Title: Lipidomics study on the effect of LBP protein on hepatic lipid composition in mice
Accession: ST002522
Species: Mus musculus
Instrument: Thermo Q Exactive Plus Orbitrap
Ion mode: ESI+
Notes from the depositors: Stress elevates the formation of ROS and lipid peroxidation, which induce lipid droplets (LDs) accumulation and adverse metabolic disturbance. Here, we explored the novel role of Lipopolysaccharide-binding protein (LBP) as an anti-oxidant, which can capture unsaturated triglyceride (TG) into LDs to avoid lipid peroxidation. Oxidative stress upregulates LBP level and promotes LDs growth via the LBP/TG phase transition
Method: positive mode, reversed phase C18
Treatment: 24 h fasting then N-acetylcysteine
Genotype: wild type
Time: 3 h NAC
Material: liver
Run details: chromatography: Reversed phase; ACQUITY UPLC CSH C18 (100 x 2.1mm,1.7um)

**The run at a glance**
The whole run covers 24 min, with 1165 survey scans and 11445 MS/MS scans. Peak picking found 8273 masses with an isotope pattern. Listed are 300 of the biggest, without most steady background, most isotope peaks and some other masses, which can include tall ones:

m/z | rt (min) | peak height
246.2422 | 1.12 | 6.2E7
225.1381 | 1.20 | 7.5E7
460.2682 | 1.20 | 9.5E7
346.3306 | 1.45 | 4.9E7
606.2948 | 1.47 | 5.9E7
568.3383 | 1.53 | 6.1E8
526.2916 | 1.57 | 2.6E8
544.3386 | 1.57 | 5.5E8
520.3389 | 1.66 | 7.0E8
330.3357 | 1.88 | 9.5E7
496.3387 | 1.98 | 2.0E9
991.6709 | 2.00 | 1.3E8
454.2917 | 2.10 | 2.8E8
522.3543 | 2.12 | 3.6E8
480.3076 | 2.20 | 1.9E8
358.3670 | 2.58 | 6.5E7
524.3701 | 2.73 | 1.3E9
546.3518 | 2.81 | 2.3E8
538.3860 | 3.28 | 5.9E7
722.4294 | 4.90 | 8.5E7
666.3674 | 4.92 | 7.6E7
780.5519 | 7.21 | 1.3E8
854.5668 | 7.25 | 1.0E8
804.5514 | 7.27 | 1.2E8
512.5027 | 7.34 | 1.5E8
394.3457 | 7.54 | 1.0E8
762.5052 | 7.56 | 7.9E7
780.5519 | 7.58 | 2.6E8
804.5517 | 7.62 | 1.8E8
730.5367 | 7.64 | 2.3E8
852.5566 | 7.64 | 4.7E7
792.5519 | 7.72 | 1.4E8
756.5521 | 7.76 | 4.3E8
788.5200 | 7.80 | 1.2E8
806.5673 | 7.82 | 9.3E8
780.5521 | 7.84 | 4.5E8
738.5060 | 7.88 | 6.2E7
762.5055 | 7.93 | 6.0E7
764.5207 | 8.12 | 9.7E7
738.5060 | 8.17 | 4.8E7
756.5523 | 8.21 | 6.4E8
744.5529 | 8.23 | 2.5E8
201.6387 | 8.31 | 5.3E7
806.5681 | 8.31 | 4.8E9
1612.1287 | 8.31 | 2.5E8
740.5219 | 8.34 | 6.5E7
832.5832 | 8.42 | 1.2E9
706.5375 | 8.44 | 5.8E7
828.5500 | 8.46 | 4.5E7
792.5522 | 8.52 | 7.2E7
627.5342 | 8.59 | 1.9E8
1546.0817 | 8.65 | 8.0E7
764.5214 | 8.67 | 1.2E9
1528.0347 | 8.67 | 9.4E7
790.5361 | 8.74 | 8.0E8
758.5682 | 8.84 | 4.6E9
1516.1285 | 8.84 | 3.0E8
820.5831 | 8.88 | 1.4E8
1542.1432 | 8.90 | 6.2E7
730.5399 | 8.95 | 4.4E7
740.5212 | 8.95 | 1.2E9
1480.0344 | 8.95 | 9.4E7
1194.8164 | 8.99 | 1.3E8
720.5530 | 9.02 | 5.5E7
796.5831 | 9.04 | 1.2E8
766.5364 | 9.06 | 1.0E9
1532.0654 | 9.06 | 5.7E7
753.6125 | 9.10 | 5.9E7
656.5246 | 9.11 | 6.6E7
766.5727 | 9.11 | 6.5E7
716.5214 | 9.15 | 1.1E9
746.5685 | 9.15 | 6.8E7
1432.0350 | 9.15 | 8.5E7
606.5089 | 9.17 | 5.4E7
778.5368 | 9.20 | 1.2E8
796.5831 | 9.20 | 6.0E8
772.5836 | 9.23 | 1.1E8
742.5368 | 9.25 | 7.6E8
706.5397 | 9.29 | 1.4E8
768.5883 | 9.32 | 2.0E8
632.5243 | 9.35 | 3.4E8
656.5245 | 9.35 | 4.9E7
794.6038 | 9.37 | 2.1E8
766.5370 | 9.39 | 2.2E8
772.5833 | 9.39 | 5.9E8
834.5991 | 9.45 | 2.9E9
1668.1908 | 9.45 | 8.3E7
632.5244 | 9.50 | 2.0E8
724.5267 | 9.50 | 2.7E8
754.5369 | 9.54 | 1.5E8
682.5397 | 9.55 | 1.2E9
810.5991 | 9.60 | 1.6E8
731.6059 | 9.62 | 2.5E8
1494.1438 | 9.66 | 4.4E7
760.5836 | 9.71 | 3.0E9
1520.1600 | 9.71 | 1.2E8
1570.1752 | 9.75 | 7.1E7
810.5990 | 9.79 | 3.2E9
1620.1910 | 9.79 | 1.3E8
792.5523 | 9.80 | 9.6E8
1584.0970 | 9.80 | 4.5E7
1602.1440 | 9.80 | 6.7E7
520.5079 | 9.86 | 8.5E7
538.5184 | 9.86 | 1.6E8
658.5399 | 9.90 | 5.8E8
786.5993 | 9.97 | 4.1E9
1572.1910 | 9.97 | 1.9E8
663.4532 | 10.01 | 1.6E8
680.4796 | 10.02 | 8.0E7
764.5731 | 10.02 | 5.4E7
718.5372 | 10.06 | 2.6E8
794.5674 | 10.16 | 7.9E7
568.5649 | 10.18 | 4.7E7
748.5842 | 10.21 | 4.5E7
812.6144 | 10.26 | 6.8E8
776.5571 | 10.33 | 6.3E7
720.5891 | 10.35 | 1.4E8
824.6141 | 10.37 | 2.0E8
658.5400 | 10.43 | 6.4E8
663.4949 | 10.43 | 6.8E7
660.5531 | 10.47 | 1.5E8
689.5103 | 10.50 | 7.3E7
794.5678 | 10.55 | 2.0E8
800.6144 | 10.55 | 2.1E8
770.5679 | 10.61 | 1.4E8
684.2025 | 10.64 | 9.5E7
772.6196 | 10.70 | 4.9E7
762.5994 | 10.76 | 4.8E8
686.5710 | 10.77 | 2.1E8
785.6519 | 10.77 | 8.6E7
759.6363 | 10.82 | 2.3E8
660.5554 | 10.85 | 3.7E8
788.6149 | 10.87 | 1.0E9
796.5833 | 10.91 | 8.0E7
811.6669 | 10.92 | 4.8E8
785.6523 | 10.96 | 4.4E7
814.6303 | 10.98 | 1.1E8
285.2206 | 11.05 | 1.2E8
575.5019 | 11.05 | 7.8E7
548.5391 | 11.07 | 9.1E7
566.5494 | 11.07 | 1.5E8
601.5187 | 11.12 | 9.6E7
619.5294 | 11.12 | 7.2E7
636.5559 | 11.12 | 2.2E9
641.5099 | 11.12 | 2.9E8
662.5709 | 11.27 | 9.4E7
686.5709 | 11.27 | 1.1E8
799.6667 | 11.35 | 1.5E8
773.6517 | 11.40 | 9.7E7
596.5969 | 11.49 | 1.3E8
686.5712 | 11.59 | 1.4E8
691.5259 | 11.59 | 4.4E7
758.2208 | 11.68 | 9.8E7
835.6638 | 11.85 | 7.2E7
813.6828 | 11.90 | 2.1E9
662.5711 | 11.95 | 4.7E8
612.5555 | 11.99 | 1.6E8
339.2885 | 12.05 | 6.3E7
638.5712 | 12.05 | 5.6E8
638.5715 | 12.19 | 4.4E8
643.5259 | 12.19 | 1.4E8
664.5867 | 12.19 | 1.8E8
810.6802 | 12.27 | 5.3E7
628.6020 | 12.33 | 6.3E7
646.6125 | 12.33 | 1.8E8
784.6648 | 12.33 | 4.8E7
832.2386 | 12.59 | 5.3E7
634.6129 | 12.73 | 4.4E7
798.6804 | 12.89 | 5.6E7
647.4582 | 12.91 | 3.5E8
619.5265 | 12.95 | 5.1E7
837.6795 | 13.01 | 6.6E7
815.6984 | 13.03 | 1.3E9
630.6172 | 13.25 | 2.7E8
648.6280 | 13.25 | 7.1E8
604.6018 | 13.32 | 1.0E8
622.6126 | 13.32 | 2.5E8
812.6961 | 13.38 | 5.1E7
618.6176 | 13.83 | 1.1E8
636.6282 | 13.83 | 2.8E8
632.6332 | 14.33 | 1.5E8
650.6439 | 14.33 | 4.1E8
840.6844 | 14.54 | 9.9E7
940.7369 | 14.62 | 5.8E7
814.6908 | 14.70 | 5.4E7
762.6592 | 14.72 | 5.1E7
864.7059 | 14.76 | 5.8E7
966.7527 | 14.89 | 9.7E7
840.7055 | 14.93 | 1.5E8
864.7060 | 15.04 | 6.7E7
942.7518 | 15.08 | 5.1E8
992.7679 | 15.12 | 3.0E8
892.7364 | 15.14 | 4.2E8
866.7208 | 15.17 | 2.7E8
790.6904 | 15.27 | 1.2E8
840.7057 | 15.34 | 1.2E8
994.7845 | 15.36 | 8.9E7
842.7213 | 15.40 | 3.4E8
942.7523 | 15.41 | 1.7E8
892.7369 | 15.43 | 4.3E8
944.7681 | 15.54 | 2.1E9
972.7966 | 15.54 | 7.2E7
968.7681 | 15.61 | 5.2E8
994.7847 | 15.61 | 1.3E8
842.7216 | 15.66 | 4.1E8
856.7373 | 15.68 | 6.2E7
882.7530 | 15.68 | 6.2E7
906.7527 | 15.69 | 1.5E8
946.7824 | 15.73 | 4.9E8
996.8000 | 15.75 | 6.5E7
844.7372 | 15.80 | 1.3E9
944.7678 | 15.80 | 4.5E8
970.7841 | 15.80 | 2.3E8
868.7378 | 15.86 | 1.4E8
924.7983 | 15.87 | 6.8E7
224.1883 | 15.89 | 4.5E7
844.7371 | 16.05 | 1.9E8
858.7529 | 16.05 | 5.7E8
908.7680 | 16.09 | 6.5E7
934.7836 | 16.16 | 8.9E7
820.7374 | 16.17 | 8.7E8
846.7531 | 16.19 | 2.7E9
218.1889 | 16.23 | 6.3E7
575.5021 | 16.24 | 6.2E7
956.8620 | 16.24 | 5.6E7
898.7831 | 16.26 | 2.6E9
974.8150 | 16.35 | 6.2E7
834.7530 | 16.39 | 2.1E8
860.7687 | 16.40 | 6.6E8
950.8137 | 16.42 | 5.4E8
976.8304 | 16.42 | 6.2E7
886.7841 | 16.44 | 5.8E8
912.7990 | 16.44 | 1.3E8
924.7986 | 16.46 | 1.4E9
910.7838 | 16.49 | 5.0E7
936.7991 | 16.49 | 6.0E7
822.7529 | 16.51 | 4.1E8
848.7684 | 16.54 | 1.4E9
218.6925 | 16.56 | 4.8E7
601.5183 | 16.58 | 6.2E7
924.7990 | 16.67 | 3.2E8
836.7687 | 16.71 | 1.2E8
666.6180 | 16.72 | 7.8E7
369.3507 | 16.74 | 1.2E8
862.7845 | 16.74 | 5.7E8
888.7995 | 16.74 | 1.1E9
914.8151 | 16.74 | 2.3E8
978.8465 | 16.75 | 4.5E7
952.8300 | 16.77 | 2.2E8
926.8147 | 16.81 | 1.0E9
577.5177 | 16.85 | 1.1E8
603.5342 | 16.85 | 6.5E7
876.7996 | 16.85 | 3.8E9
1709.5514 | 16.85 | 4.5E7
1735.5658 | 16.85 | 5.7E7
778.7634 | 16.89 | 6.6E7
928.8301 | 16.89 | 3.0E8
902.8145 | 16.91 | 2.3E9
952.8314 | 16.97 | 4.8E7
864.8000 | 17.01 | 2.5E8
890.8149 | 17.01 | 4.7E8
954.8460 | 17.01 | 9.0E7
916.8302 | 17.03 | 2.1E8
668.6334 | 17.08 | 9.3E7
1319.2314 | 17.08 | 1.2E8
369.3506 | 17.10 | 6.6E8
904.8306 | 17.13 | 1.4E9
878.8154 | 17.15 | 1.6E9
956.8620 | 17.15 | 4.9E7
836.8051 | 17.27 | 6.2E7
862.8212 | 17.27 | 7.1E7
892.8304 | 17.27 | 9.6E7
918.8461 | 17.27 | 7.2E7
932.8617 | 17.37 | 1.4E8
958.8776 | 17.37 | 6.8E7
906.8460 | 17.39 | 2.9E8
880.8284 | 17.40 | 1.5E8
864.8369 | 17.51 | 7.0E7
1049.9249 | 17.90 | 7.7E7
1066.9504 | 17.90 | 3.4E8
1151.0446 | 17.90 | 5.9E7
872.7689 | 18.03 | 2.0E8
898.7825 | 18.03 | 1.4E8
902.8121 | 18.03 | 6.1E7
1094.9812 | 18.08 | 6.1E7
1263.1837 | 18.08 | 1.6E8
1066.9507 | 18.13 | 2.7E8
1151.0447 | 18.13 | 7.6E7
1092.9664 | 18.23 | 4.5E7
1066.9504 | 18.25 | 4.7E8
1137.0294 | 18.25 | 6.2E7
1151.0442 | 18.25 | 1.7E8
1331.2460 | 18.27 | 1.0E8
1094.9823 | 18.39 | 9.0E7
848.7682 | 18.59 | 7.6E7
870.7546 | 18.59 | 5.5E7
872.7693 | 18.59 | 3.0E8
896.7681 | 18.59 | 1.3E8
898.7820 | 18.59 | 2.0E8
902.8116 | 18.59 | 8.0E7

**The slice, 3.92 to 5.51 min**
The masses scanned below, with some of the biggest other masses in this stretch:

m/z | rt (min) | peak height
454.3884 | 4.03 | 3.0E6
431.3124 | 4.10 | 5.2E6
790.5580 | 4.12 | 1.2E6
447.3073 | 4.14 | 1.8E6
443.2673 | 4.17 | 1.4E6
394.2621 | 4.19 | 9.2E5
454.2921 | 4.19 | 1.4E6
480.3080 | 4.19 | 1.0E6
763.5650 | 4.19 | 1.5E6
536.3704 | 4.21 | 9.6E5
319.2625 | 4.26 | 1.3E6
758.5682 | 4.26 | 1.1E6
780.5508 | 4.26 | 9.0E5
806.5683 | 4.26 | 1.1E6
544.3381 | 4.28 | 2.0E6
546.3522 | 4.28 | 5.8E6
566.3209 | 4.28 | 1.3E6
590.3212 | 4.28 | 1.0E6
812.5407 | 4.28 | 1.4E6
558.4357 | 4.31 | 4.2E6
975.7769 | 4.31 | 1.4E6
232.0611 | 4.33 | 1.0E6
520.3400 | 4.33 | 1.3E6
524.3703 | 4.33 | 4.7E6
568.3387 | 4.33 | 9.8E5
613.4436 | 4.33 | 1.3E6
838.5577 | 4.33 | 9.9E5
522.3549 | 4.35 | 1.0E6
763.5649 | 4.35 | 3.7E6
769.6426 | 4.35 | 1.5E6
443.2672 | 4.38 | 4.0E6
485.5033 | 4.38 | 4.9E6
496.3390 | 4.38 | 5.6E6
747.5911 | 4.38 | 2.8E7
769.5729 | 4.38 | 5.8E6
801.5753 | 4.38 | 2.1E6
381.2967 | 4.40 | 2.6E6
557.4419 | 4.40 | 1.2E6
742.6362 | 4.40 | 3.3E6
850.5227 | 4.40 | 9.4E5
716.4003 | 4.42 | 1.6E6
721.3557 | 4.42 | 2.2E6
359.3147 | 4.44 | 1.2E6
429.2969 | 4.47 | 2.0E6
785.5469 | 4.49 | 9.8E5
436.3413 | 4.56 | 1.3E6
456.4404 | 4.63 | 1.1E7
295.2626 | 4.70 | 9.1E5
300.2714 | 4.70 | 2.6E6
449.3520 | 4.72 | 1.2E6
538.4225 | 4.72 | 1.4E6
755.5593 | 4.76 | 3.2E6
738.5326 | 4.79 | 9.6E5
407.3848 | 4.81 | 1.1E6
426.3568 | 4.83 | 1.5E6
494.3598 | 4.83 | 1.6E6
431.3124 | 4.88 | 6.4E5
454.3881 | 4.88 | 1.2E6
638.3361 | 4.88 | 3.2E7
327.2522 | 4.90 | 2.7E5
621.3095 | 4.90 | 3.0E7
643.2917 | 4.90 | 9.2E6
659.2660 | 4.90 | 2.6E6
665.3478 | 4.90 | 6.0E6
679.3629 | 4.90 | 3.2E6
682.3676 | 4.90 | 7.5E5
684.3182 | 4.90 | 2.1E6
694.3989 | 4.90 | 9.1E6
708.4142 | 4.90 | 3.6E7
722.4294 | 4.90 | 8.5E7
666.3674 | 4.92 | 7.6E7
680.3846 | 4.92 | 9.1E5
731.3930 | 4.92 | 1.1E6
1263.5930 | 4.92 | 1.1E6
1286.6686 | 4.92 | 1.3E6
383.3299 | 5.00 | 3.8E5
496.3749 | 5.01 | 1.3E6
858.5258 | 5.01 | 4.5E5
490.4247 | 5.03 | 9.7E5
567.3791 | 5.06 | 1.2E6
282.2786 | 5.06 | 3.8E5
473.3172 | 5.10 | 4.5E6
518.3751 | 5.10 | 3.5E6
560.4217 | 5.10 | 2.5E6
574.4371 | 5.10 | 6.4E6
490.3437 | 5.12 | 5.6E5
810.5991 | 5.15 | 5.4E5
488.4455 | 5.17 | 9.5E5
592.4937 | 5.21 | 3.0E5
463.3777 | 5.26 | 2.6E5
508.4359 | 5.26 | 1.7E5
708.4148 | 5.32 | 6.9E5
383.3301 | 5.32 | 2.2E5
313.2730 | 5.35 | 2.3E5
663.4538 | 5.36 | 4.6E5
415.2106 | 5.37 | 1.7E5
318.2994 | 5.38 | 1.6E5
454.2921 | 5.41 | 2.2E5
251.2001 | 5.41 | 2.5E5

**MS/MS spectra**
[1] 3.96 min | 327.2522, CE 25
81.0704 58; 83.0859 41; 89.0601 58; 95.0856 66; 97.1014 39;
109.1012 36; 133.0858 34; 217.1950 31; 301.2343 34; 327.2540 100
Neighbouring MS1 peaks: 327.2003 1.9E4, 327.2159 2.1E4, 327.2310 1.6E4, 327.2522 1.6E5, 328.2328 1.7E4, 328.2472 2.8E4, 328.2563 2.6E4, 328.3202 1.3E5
Ion formula probably C19H35O4+.
Fragment ions: 327.2540: precursor; 217.1950: C16H25+; 109.1012: C8H13+; 97.1014: C7H13+; 95.0856: C7H11+; 83.0859: C6H11+; 81.0704: C6H9+

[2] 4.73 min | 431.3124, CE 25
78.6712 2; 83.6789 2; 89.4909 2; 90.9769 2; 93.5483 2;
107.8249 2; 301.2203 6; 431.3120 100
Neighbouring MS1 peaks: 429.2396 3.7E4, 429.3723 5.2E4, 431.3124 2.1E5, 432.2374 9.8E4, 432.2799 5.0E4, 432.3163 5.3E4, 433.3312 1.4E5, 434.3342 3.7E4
Ion formula C25H44NaO4+; adduct and structure open. Another ion of the same compound would help confirm this.

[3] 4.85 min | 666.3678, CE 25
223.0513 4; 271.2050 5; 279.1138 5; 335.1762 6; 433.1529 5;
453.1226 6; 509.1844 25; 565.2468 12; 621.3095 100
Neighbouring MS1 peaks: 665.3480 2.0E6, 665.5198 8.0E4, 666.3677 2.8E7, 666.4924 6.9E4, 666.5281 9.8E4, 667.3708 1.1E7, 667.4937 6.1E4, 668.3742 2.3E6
Ranked ion formulas (unconfirmed): C35H58NO7P2+, score 0.44. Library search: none.

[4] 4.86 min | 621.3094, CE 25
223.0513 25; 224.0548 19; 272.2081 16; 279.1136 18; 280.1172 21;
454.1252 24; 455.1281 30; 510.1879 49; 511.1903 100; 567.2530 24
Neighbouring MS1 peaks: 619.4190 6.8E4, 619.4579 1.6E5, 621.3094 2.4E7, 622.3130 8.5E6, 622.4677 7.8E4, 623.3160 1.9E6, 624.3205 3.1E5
Ion formula probably C33H51O7P2+. Another ion of the same compound would help confirm this. Much of the strong signal is not assigned to this ion.

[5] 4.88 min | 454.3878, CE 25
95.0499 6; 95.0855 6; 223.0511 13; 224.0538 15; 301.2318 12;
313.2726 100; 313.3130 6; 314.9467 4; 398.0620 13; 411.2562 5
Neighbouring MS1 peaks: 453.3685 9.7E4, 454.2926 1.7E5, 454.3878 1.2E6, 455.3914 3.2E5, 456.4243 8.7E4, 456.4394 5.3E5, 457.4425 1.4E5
Fragments with one fitting formula: 95.0855 C7H11+, 95.0499 C6H7O+. Formula: undetermined. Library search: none.

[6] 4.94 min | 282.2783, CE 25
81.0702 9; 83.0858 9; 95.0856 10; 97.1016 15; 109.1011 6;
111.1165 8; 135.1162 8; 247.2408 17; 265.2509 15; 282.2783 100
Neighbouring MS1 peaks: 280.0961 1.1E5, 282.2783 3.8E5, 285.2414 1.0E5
Ion formula C18H36NO+; adduct and structure open. Class: Fatty Acyls.
Fragment ions: 282.2783: precursor; 135.1162: C10H15+; 111.1165: C8H15+; 109.1011: C8H13+; 97.1016: C7H13+; 95.0856: C7H11+; 83.0858: C6H11+; 81.0702: C6H9+

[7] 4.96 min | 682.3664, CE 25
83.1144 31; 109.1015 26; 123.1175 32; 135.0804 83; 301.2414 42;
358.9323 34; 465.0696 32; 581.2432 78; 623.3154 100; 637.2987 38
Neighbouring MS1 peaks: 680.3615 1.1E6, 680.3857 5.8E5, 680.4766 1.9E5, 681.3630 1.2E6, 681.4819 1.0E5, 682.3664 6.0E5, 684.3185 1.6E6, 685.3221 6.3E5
Fragments with one fitting formula: 123.1175 C9H15+, 109.1015 C8H13+. Formula: undetermined. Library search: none.

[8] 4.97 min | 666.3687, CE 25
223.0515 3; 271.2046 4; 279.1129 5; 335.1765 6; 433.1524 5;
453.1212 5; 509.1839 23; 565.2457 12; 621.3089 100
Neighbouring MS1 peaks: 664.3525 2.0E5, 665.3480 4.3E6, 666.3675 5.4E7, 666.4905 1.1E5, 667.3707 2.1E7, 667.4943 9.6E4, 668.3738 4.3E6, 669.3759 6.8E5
C37H45FN9O2+ fits the precursor's mass; [M+H]+ of C37H44FN9O2. Structure not assigned.
Fragment ions: 621.3089: C35H38FN8O2+ loss of C2H7N; 565.2457: C31H30FN8O2+; 509.1839: C27H22FN8O2+; 453.1212: C23H14FN8O2+; 335.1765: C21H23N2O2+; 271.2046: C12H24FN6+

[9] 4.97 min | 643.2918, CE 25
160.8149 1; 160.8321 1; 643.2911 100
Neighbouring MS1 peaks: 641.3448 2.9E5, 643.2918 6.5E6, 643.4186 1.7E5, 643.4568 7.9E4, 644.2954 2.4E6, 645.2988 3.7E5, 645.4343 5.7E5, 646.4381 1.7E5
Comes out with scan 4, and the two masses fit one molecule, C33H50O7P2, as [M+H]+ there and [M+Na]+ here. That would make the ion C33H50NaO7P2+.

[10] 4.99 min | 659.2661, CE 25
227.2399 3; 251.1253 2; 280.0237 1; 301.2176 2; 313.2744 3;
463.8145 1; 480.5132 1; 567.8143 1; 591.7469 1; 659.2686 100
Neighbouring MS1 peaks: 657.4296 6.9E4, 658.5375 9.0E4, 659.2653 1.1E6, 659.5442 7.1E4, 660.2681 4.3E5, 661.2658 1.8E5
Comes out with scan 4, and the two masses fit one molecule, C33H50O7P2, as [M+H]+ there and [M+K]+ here. That would make the ion C33H50KO7P2+.

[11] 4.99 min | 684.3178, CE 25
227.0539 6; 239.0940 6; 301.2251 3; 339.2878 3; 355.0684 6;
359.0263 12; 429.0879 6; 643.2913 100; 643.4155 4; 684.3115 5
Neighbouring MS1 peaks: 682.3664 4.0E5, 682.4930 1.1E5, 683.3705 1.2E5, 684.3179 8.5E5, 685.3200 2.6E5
Ion formula probably C29H46N7O12+. The call may need more than this one scan.

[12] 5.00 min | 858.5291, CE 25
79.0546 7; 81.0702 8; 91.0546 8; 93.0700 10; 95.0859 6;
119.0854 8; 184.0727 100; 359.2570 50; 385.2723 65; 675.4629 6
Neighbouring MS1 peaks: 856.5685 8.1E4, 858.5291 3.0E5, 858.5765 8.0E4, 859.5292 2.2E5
Ion formula C48H77NO10P+; adduct and structure open. Class: Glycerophospholipids.
Fragment ions: 385.2723: C18H42O6P+; 119.0854: C9H11+; 95.0859: C7H11+; 93.0700: C7H9+; 91.0546: C7H7+; 81.0702: C6H9+; 79.0546: C6H7+

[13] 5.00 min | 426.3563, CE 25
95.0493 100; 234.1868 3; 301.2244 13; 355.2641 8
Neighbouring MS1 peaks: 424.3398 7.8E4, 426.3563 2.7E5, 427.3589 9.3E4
Ion formula C25H48NO4+; adduct and structure open. Class: Fatty Acyls. This scan alone may not settle the call.
Fragment ions: 95.0493: C6H7O+

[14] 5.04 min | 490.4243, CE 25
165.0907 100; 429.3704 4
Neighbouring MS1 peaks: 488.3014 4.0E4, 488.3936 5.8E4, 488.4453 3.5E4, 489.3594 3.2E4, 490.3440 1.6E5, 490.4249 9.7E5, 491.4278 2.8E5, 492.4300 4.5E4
Ion formula C31H56NO3+; adduct and structure open. Class: Prenol lipids.
Fragment ions: 165.0907: C10H13O2+

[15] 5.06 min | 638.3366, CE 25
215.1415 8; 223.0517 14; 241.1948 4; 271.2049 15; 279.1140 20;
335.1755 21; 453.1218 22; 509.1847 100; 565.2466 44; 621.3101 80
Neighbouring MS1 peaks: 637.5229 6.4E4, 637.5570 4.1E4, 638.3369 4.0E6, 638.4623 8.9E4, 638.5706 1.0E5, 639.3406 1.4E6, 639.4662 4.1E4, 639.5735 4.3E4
Comes out with scan 4, and together they fit one molecule, C33H50O7P2, as [M+H]+ there and [M+NH4]+ here. So this ion is probably C33H54NO7P2+.
Chance of each structure for C33H50O7P2 [M+NH4]+: CC(C)(C)c1ccc(OP2OCC3(CO2)COP(=O)(Oc2ccc(C(C)(C)C)cc2C(C)(C)C)OC3)c(C(C)(C)C)c1: 0.39; none of these: 0.61
Fragment ions: 621.3101: C33H51O7P2+ loss of NH3; 565.2466: C29H43O7P2+ loss of C4H11N; 509.1847: C25H35O7P2+; 453.1218: C21H27O7P2+; 335.1755: C12H33O6P2+; 241.1948: C18H25+; 223.0517: C11H12O3P+

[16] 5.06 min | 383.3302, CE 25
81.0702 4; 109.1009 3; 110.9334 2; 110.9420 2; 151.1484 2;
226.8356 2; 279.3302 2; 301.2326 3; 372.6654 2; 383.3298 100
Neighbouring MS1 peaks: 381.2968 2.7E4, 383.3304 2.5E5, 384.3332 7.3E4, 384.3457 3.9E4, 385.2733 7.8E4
Ion formula probably C27H43O+.

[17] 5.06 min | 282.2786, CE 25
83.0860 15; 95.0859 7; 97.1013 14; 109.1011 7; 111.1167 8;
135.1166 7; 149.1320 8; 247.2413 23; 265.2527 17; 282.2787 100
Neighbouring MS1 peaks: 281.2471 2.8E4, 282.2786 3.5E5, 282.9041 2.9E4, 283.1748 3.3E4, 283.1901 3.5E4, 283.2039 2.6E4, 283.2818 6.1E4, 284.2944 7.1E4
Ion formula C18H36NO+; adduct and structure open. Class: Fatty Acyls.
Fragment ions: 282.2787: precursor; 265.2527: C18H33O+ loss of NH3; 149.1320: C11H17+; 135.1166: C10H15+; 111.1167: C8H15+; 109.1011: C8H13+; 97.1013: C7H13+; 95.0859: C7H11+; 83.0860: C6H11+

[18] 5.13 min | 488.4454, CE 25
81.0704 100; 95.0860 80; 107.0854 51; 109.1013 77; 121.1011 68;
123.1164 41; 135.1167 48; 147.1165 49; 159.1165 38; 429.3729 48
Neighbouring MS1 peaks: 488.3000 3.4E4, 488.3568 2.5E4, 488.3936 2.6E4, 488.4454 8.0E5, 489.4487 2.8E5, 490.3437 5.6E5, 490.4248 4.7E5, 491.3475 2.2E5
C32H58NO2+; most likely C32H54O2 as [M+NH4]+. No structure assigned.
Fragment ions: 429.3729: C29H49O2+ loss of C3H9N; 159.1165: C12H15+; 147.1165: C11H15+; 135.1167: C10H15+; 123.1164: C9H15+; 121.1011: C9H13+; 109.1013: C8H13+; 107.0854: C8H11+; 95.0860: C7H11+; 81.0704: C6H9+

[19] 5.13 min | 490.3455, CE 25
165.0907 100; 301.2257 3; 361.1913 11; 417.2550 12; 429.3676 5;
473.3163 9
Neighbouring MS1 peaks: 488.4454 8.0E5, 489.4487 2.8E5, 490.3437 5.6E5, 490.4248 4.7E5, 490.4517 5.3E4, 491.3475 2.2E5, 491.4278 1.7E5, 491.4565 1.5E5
Ion formula probably C29H49NO3P+. Another ion of the same compound would help confirm this.

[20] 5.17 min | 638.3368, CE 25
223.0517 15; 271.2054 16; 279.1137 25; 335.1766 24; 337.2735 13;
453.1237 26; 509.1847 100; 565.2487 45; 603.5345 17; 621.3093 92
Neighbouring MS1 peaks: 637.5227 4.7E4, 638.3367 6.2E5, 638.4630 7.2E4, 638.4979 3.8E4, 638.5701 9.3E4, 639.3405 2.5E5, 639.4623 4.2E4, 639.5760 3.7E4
This mass peaks at the same time as that of scan 4, and together they fit one molecule, C33H50O7P2, as [M+H]+ there and [M+NH4]+ here. That would make the ion C33H54NO7P2+.
Chance of each structure for C33H50O7P2 [M+NH4]+: CC(C)(C)c1ccc(OP2OCC3(CO2)COP(=O)(Oc2ccc(C(C)(C)C)cc2C(C)(C)C)OC3)c(C(C)(C)C)c1: 0.39; none of these: 0.61
Fragment ions: 621.3093: C33H51O7P2+ loss of NH3; 565.2487: C29H43O7P2+ loss of C4H11N; 509.1847: C25H35O7P2+; 453.1237: C21H27O7P2+; 337.2735: C21H37O3+; 279.1137: C8H25O6P2+; 271.2054: C19H27O+; 223.0517: C11H12O3P+

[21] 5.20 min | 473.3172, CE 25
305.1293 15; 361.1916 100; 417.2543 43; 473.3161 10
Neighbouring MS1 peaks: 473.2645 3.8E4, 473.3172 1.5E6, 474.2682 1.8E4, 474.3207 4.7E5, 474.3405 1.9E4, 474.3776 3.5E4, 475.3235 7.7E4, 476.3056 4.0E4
Ranked ion formulas (unconfirmed): C31H41N2O2+, score 0.09. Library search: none.

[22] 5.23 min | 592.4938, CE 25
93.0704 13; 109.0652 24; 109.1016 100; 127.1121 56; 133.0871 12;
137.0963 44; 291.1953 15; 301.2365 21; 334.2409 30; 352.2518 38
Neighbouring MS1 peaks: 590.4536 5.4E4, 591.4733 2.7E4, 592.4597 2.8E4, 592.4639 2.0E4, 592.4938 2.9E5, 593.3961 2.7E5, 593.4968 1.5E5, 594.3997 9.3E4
Fragments with one fitting formula: 137.0963 C9H13O+, 127.1121 C8H15O+, 109.1016 C8H13+, 109.0652 C7H9O+, 93.0704 C7H9+. Formula: undetermined. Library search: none.

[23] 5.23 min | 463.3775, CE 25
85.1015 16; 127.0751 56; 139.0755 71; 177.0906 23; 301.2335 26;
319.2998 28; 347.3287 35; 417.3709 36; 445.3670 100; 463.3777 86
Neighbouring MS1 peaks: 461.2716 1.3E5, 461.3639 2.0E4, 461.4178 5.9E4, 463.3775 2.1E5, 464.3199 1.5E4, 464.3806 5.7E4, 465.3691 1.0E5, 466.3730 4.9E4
Ion formula probably C29H51O4+.
Chance of each structure for C29H50O4 [M+H]+: Alpha-Tocospiro A, CC(=O)C1(O)C(C)=C(C)C(=O)C12CCC(C)(CCCC(C)CCCC(C)CCCC(C)C)O2: 0.24; CC(=O)C12OC(C)(CCCC(C)CCCC(C)CCCC(C)C)CCC1(O)C(=O)C(C)=C2C: 0.07; CC1=C(C)C(=O)C2(C)OC(C)(CCCC(C)CCCC(C)CCCC(C)C)CCC2(O)C1=O: 0.05; CC1=C(C)C(=O)C2(CCC(C)(O)CCCC(C)CCCC(C)CCCC(C)C)OC2(C)C1=O: 0.05; CC1=C(C)C(=O)C2(CCC(C)(CCCC(C)CCCC(C)CCCC(C)C)O2)C(C)(O)C1=O: 0.05; none of these: 0.54
Fragment ions: 463.3777: precursor; 445.3670: C29H49O3+ loss of H2O; 319.2998: C22H39O+; 177.0906: C11H13O2+; 139.0755: C8H11O2+; 127.0751: C7H11O2+; 85.1015: C6H13+

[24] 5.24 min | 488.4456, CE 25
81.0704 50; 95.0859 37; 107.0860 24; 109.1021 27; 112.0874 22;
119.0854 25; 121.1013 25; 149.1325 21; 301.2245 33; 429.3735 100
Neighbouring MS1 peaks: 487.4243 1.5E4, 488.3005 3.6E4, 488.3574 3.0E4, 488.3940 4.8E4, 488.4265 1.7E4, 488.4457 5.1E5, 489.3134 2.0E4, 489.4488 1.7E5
Ion formula probably C32H58NO2+.
Fragment ions: 429.3735: C29H49O2+ loss of C3H9N; 149.1325: C11H17+; 121.1013: C9H13+; 119.0854: C9H11+; 109.1021: C8H13+; 107.0860: C8H11+; 95.0859: C7H11+; 81.0704: C6H9+

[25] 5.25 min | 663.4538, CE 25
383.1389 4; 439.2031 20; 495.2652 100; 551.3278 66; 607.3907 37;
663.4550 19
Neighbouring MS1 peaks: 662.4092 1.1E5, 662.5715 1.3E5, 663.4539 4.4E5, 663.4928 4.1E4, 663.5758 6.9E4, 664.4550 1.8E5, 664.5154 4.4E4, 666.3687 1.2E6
Neutral formula C42H63O4P ([M+H]+); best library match Tris(2,4-di-tert-butylphenyl)phosphate, SMILES CC(C)(C)c1ccc(OP(=O)(Oc2ccc(C(C)(C)C)cc2C(C)(C)C)Oc2ccc(C(C)(C)C)cc2C(C)(C)C)c(C(C)(C)C)c1. Belongs to Organic phosphoric acids and derivatives.
Fragment ions: 663.4550: precursor; 607.3907: C38H56O4P+ loss of C4H8; 551.3278: C34H48O4P+; 495.2652: C30H40O4P+; 439.2031: C26H32O4P+

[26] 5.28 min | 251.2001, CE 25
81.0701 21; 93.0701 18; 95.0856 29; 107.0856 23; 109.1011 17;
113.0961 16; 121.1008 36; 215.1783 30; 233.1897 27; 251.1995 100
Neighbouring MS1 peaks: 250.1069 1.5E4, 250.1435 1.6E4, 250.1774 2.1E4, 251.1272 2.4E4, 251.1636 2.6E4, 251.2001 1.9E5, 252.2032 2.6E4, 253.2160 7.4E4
Losses from the precursor: H2O to 233.1897. Fragments with one fitting formula: 121.1008 C9H13+, 109.1011 C8H13+, 107.0856 C8H11+, 95.0856 C7H11+, 93.0701 C7H9+, 81.0701 C6H9+. Formula: undetermined. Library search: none.

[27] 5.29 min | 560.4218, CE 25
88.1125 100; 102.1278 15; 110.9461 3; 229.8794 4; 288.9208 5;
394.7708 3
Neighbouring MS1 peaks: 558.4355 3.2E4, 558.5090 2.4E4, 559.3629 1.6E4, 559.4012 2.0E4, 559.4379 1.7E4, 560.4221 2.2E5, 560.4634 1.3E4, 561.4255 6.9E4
Fragments with one fitting formula: 102.1278 C6H16N+, 88.1125 C5H14N+. Formula: undetermined. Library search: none.

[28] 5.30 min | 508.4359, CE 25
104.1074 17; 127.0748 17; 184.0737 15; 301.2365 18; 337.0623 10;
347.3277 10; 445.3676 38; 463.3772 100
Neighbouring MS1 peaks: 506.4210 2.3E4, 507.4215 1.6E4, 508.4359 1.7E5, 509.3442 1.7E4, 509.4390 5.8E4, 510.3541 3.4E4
Ranked ion formulas (unconfirmed): C31H58NO4+, score 0.76. If C31H58NO4+: peaks explained: 463.3772 C29H51O4+, 445.3676 C29H49O3+, 127.0748 C7H11O2+, 104.1074 C5H14NO+. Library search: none.

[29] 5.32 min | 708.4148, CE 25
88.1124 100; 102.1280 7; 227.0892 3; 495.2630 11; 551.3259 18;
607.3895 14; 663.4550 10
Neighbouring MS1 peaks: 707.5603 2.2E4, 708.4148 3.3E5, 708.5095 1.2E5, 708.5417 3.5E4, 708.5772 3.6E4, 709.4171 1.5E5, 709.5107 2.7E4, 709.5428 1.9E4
Fragments with one fitting formula: 102.1280 C6H16N+, 88.1124 C5H14N+. Formula: undetermined. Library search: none.

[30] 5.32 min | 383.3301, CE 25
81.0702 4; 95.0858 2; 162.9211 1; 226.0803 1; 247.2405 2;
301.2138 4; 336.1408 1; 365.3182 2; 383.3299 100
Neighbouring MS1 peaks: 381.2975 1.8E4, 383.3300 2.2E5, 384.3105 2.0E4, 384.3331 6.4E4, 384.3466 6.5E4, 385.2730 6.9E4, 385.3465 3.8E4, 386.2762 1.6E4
Ion formula C27H43O+; adduct and structure open. This scan alone may not settle the call.

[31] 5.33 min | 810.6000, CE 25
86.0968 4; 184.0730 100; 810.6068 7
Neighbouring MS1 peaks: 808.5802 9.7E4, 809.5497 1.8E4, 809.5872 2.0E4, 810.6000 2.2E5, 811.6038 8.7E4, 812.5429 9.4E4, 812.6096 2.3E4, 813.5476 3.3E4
Level 3: PC 38:4 | C46H84NO8P | [M+H]+.
Fragment ions: 810.6068: precursor; 184.0730: C5H15NO4P+

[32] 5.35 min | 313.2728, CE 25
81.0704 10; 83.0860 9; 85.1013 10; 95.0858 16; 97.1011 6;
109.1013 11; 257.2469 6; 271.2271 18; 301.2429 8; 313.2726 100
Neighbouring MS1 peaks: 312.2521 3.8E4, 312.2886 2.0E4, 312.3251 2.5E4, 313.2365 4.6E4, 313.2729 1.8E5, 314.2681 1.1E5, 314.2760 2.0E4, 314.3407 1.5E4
Ion formula C19H37O3+; adduct and structure open. Possibly formed in the source.
Fragment ions: 313.2726: precursor; 271.2271: C16H31O3+ loss of C3H6; 257.2469: C16H33O2+ loss of C3H4O; 109.1013: C8H13+; 97.1011: C7H13+; 95.0858: C7H11+; 85.1013: C6H13+; 83.0860: C6H11+; 81.0704: C6H9+

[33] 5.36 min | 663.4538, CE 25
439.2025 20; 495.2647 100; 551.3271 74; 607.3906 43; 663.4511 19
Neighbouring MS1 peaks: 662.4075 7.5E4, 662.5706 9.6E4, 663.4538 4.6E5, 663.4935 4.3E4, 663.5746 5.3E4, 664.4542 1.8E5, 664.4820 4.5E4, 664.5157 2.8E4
C42H63O4P, seen as [M+H]+. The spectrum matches Tris(2,4-di-tert-butylphenyl)phosphate, CC(C)(C)c1ccc(OP(=O)(Oc2ccc(C(C)(C)C)cc2C(C)(C)C)Oc2ccc(C(C)(C)C)cc2C(C)(C)C)c(C(C)(C)C)c1 (MSI level 2). Class: Organic acids and derivatives > Organic phosphoric acids and derivatives.
Fragment ions: 663.4511: precursor; 607.3906: C38H56O4P+ loss of C4H8; 551.3271: C34H48O4P+; 495.2647: C30H40O4P+; 439.2025: C26H32O4P+

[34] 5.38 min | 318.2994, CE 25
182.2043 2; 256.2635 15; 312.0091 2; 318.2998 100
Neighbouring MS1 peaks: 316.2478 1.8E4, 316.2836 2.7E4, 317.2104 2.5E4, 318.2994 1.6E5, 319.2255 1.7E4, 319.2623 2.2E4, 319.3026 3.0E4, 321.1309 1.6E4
Ion formula C18H40NO3+; adduct and structure open. Class: Organonitrogen compounds.
Fragment ions: 318.2998: precursor; 256.2635: C16H34NO+ loss of C2H6O2

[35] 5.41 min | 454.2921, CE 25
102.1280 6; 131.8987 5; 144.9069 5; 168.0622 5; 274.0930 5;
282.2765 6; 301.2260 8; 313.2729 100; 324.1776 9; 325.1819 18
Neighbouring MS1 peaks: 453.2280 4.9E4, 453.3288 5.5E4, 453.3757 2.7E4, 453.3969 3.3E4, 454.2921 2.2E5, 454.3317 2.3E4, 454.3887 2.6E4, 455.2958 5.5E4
LPE 16:0, C21H44NO7P, [M+H]+; lysophosphatidylethanolamine by its class-specific fragments.
Fragment ions: 102.1280: C6H16N+

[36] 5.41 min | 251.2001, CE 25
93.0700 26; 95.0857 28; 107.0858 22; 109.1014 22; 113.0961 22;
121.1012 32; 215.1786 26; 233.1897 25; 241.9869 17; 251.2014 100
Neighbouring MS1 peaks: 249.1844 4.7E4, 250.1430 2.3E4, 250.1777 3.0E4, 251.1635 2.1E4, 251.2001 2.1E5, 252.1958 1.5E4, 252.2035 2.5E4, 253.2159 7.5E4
Ion formula C16H27O2+; adduct and structure open.
Fragment ions: 251.2014: precursor; 233.1897: C16H25O+ loss of H2O; 121.1012: C9H13+; 113.0961: C7H13O+; 109.1014: C8H13+; 107.0858: C8H11+; 95.0857: C7H11+; 93.0700: C7H9+

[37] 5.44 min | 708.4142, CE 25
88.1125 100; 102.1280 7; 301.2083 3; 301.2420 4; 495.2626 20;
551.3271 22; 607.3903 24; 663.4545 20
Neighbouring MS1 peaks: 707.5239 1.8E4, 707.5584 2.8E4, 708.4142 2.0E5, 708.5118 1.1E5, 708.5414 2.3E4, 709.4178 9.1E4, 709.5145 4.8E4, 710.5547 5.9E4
Fragments with one fitting formula: 102.1280 C6H16N+, 88.1125 C5H14N+. Formula: undetermined. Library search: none.

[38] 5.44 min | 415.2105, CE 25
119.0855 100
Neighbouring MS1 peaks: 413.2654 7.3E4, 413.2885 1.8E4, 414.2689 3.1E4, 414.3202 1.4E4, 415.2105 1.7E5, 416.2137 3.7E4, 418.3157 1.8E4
Ion formula probably C24H31O6+.
Chance of each structure for C24H30O6 [M+H]+: CCc1ccc(C2OC3COC(c4ccc(CC)cc4)OC3C(C(O)CO)O2)cc1: 0.11; Dimethyldibenzylidene sorbitol, Cc1ccc(C2OC3COC(c4ccc(C)c(C)c4)OC3C(C(O)CO)O2)cc1C: 0.06; none of these: 0.83
Fragment ions: 119.0855: C9H11+

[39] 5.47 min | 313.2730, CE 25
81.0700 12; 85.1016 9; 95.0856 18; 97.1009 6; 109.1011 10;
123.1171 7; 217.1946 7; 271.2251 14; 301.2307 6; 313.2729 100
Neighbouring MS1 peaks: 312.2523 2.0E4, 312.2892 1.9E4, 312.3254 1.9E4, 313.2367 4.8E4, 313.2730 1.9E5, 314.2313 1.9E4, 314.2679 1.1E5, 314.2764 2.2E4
Ion formula C19H37O3+; adduct and structure open. Class: Glycerolipids. Possibly formed in the source.
Fragment ions: 313.2729: precursor; 217.1946: C16H25+; 123.1171: C9H15+; 109.1011: C8H13+; 97.1009: C7H13+; 95.0856: C7H11+; 85.1016: C6H13+; 81.0700: C6H9+

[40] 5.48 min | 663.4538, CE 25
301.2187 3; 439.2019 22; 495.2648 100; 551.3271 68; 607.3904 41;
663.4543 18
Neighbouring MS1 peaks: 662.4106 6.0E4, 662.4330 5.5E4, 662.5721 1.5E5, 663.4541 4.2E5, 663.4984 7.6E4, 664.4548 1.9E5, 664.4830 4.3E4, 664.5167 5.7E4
Tris(2,4-di-tert-butylphenyl)phosphate, C42H63O4P, [M+H]+, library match (level 2). SMILES CC(C)(C)c1ccc(OP(=O)(Oc2ccc(C(C)(C)C)cc2C(C)(C)C)Oc2ccc(C(C)(C)C)cc2C(C)(C)C)c(C(C)(C)C)c1. Class: Organic acids and derivatives / Organic phosphoric acids and derivatives.
Fragment ions: 663.4543: precursor; 607.3904: C38H56O4P+ loss of C4H8; 551.3271: C34H48O4P+; 495.2648: C30H40O4P+

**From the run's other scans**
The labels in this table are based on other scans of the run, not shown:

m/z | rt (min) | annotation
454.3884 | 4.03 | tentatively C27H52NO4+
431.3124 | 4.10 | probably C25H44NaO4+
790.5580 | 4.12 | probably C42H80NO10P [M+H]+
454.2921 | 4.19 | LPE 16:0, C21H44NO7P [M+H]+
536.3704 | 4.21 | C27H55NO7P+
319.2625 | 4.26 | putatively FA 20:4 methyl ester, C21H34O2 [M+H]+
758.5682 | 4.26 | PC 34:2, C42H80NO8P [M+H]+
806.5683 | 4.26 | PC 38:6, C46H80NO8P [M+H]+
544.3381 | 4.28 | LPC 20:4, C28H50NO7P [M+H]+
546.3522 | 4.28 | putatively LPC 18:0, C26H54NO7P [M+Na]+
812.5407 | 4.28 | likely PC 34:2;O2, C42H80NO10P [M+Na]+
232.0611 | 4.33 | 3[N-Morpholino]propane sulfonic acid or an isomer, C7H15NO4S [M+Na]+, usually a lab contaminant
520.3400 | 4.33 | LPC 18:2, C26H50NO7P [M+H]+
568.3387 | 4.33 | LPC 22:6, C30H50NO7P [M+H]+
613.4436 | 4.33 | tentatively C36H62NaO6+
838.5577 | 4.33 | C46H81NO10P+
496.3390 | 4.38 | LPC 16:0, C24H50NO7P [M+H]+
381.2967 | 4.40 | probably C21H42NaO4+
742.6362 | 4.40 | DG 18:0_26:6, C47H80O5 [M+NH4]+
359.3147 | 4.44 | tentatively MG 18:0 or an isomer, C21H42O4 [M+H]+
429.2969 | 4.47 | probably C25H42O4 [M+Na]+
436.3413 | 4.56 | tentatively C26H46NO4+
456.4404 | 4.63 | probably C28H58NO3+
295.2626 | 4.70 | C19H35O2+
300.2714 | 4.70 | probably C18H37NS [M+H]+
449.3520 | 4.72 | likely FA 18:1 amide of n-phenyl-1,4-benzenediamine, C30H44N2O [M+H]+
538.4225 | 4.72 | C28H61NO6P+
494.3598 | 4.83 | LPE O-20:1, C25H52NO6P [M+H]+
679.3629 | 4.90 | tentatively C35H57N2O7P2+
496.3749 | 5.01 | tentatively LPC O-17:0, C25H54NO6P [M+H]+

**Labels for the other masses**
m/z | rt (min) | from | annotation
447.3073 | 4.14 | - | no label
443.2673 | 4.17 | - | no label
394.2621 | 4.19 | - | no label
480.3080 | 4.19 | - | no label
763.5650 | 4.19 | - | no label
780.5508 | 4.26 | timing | probably [M+Na]+ of the molecule that gives 758.5682 (PC 34:2)
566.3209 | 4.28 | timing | probably [M+Na]+ of the molecule that gives 544.3381 (LPC 20:4)
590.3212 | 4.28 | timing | probably [M+Na]+ of the molecule that gives 568.3387 (LPC 22:6)
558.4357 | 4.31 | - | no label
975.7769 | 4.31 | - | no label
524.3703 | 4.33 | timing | probably [M+H]+ of the molecule that gives 546.3522 (putatively LPC 18:0)
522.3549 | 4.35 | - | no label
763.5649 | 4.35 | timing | probably [M+K]+ of the molecule that gives 742.6362 (DG 18:0_26:6)
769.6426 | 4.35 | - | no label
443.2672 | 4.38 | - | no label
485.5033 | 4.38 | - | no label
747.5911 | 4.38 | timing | probably [M+Na]+ of the molecule that gives 742.6362 (DG 18:0_26:6)
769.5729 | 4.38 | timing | probably [M+2Na-H]+ of the molecule that gives 742.6362 (DG 18:0_26:6)
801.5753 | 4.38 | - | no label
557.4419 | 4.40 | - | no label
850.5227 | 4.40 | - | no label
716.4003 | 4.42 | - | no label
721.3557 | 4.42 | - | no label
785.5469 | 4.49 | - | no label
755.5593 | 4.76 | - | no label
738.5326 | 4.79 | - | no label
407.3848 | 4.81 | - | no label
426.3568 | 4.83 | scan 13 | probably C25H48NO4+
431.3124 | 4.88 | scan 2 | probably C25H44NaO4+
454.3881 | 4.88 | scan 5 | no label
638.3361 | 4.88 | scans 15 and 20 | tentatively C33H54NO7P2+, which with 621.3095, 643.2917, 659.2660 and 1263.5930 fits [M+NH4]+ of C33H50O7P2
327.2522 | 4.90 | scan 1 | tentatively C19H35O4+
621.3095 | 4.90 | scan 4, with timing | probably [M+H]+ of the molecule that gives 638.3361 (tentatively C33H50O7P2)
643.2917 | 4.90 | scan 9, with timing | probably [M+Na]+ of the molecule that gives 638.3361 (tentatively C33H50O7P2)
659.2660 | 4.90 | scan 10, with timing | probably [M+K]+ of the molecule that gives 638.3361 (tentatively C33H50O7P2)
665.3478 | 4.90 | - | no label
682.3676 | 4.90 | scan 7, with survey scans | probably an isotope peak of 679.3629
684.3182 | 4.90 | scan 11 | tentatively C29H46N7O12+
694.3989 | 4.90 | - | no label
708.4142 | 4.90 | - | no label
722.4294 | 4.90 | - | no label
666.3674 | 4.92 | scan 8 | probably C37H44FN9O2 [M+H]+
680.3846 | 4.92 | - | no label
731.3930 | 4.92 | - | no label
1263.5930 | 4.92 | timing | probably [2M+Na]+ of the molecule that gives 638.3361 (tentatively C33H50O7P2)
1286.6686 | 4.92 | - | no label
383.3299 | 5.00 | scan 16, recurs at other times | tentatively C27H43O+ (perhaps background, or a peak's tail)
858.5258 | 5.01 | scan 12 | C48H77NO10P+
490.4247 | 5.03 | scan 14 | C31H56NO3+
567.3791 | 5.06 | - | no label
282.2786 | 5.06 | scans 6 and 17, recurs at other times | C18H36NO+ (perhaps background, or a peak's tail)
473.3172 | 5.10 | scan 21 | no label
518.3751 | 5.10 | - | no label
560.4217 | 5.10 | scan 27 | no label
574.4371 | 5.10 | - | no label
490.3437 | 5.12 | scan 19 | tentatively C29H49NO3P+
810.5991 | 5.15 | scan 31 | PC 38:4, C46H84NO8P [M+H]+
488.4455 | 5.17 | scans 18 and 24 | probably C32H54O2 [M+NH4]+
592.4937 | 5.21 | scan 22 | no label
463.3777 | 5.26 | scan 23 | tentatively C29H51O4+
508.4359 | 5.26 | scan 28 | no label
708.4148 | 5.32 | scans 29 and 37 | no label
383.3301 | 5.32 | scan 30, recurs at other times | probably C27H43O+ (perhaps background, or a peak's tail)
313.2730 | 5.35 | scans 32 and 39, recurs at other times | C19H37O3+ (perhaps background, or a peak's tail)
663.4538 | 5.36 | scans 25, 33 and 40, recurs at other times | putatively Tris(2,4-di-tert-butylphenyl)phosphate, C42H63O4P [M+H]+, usually a lab contaminant (perhaps background, or a peak's tail)
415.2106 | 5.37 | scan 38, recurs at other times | tentatively C24H31O6+ (perhaps background, or a peak's tail)
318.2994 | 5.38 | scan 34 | C18H40NO3+
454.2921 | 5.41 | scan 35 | LPE 16:0, C21H44NO7P [M+H]+
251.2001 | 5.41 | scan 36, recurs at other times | C16H27O2+ (perhaps background, or a peak's tail)

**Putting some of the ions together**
- At 4.26 min, 2 masses probably come from one molecule, PC 34:2 (C42H80NO8P): 758.5682 [M+H]+ and 780.5508 [M+Na]+.
- At 4.28 min, 2 masses probably come from one molecule, putatively LPC 18:0 (C26H54NO7P): 546.3522 [M+Na]+ and 524.3703 [M+H]+.
- At 4.28 min, 2 masses probably come from one molecule, LPC 20:4 (C28H50NO7P): 544.3381 [M+H]+ and 566.3209 [M+Na]+.
- At 4.33 min, 2 masses probably come from one molecule, LPC 22:6 (C30H50NO7P): 568.3387 [M+H]+ and 590.3212 [M+Na]+.
- At 4.40 min, 4 masses probably come from one molecule, DG 18:0_26:6 (C47H80O5): 742.6362 [M+NH4]+, 747.5911 [M+Na]+, 763.5649 [M+K]+ and 769.5729 [M+2Na-H]+.
- At 4.88 min, 5 masses probably come from one molecule, C33H50O7P2: 638.3361 [M+NH4]+, 621.3095 [M+H]+, 643.2917 [M+Na]+, 659.2660 [M+K]+ and 1263.5930 [2M+Na]+.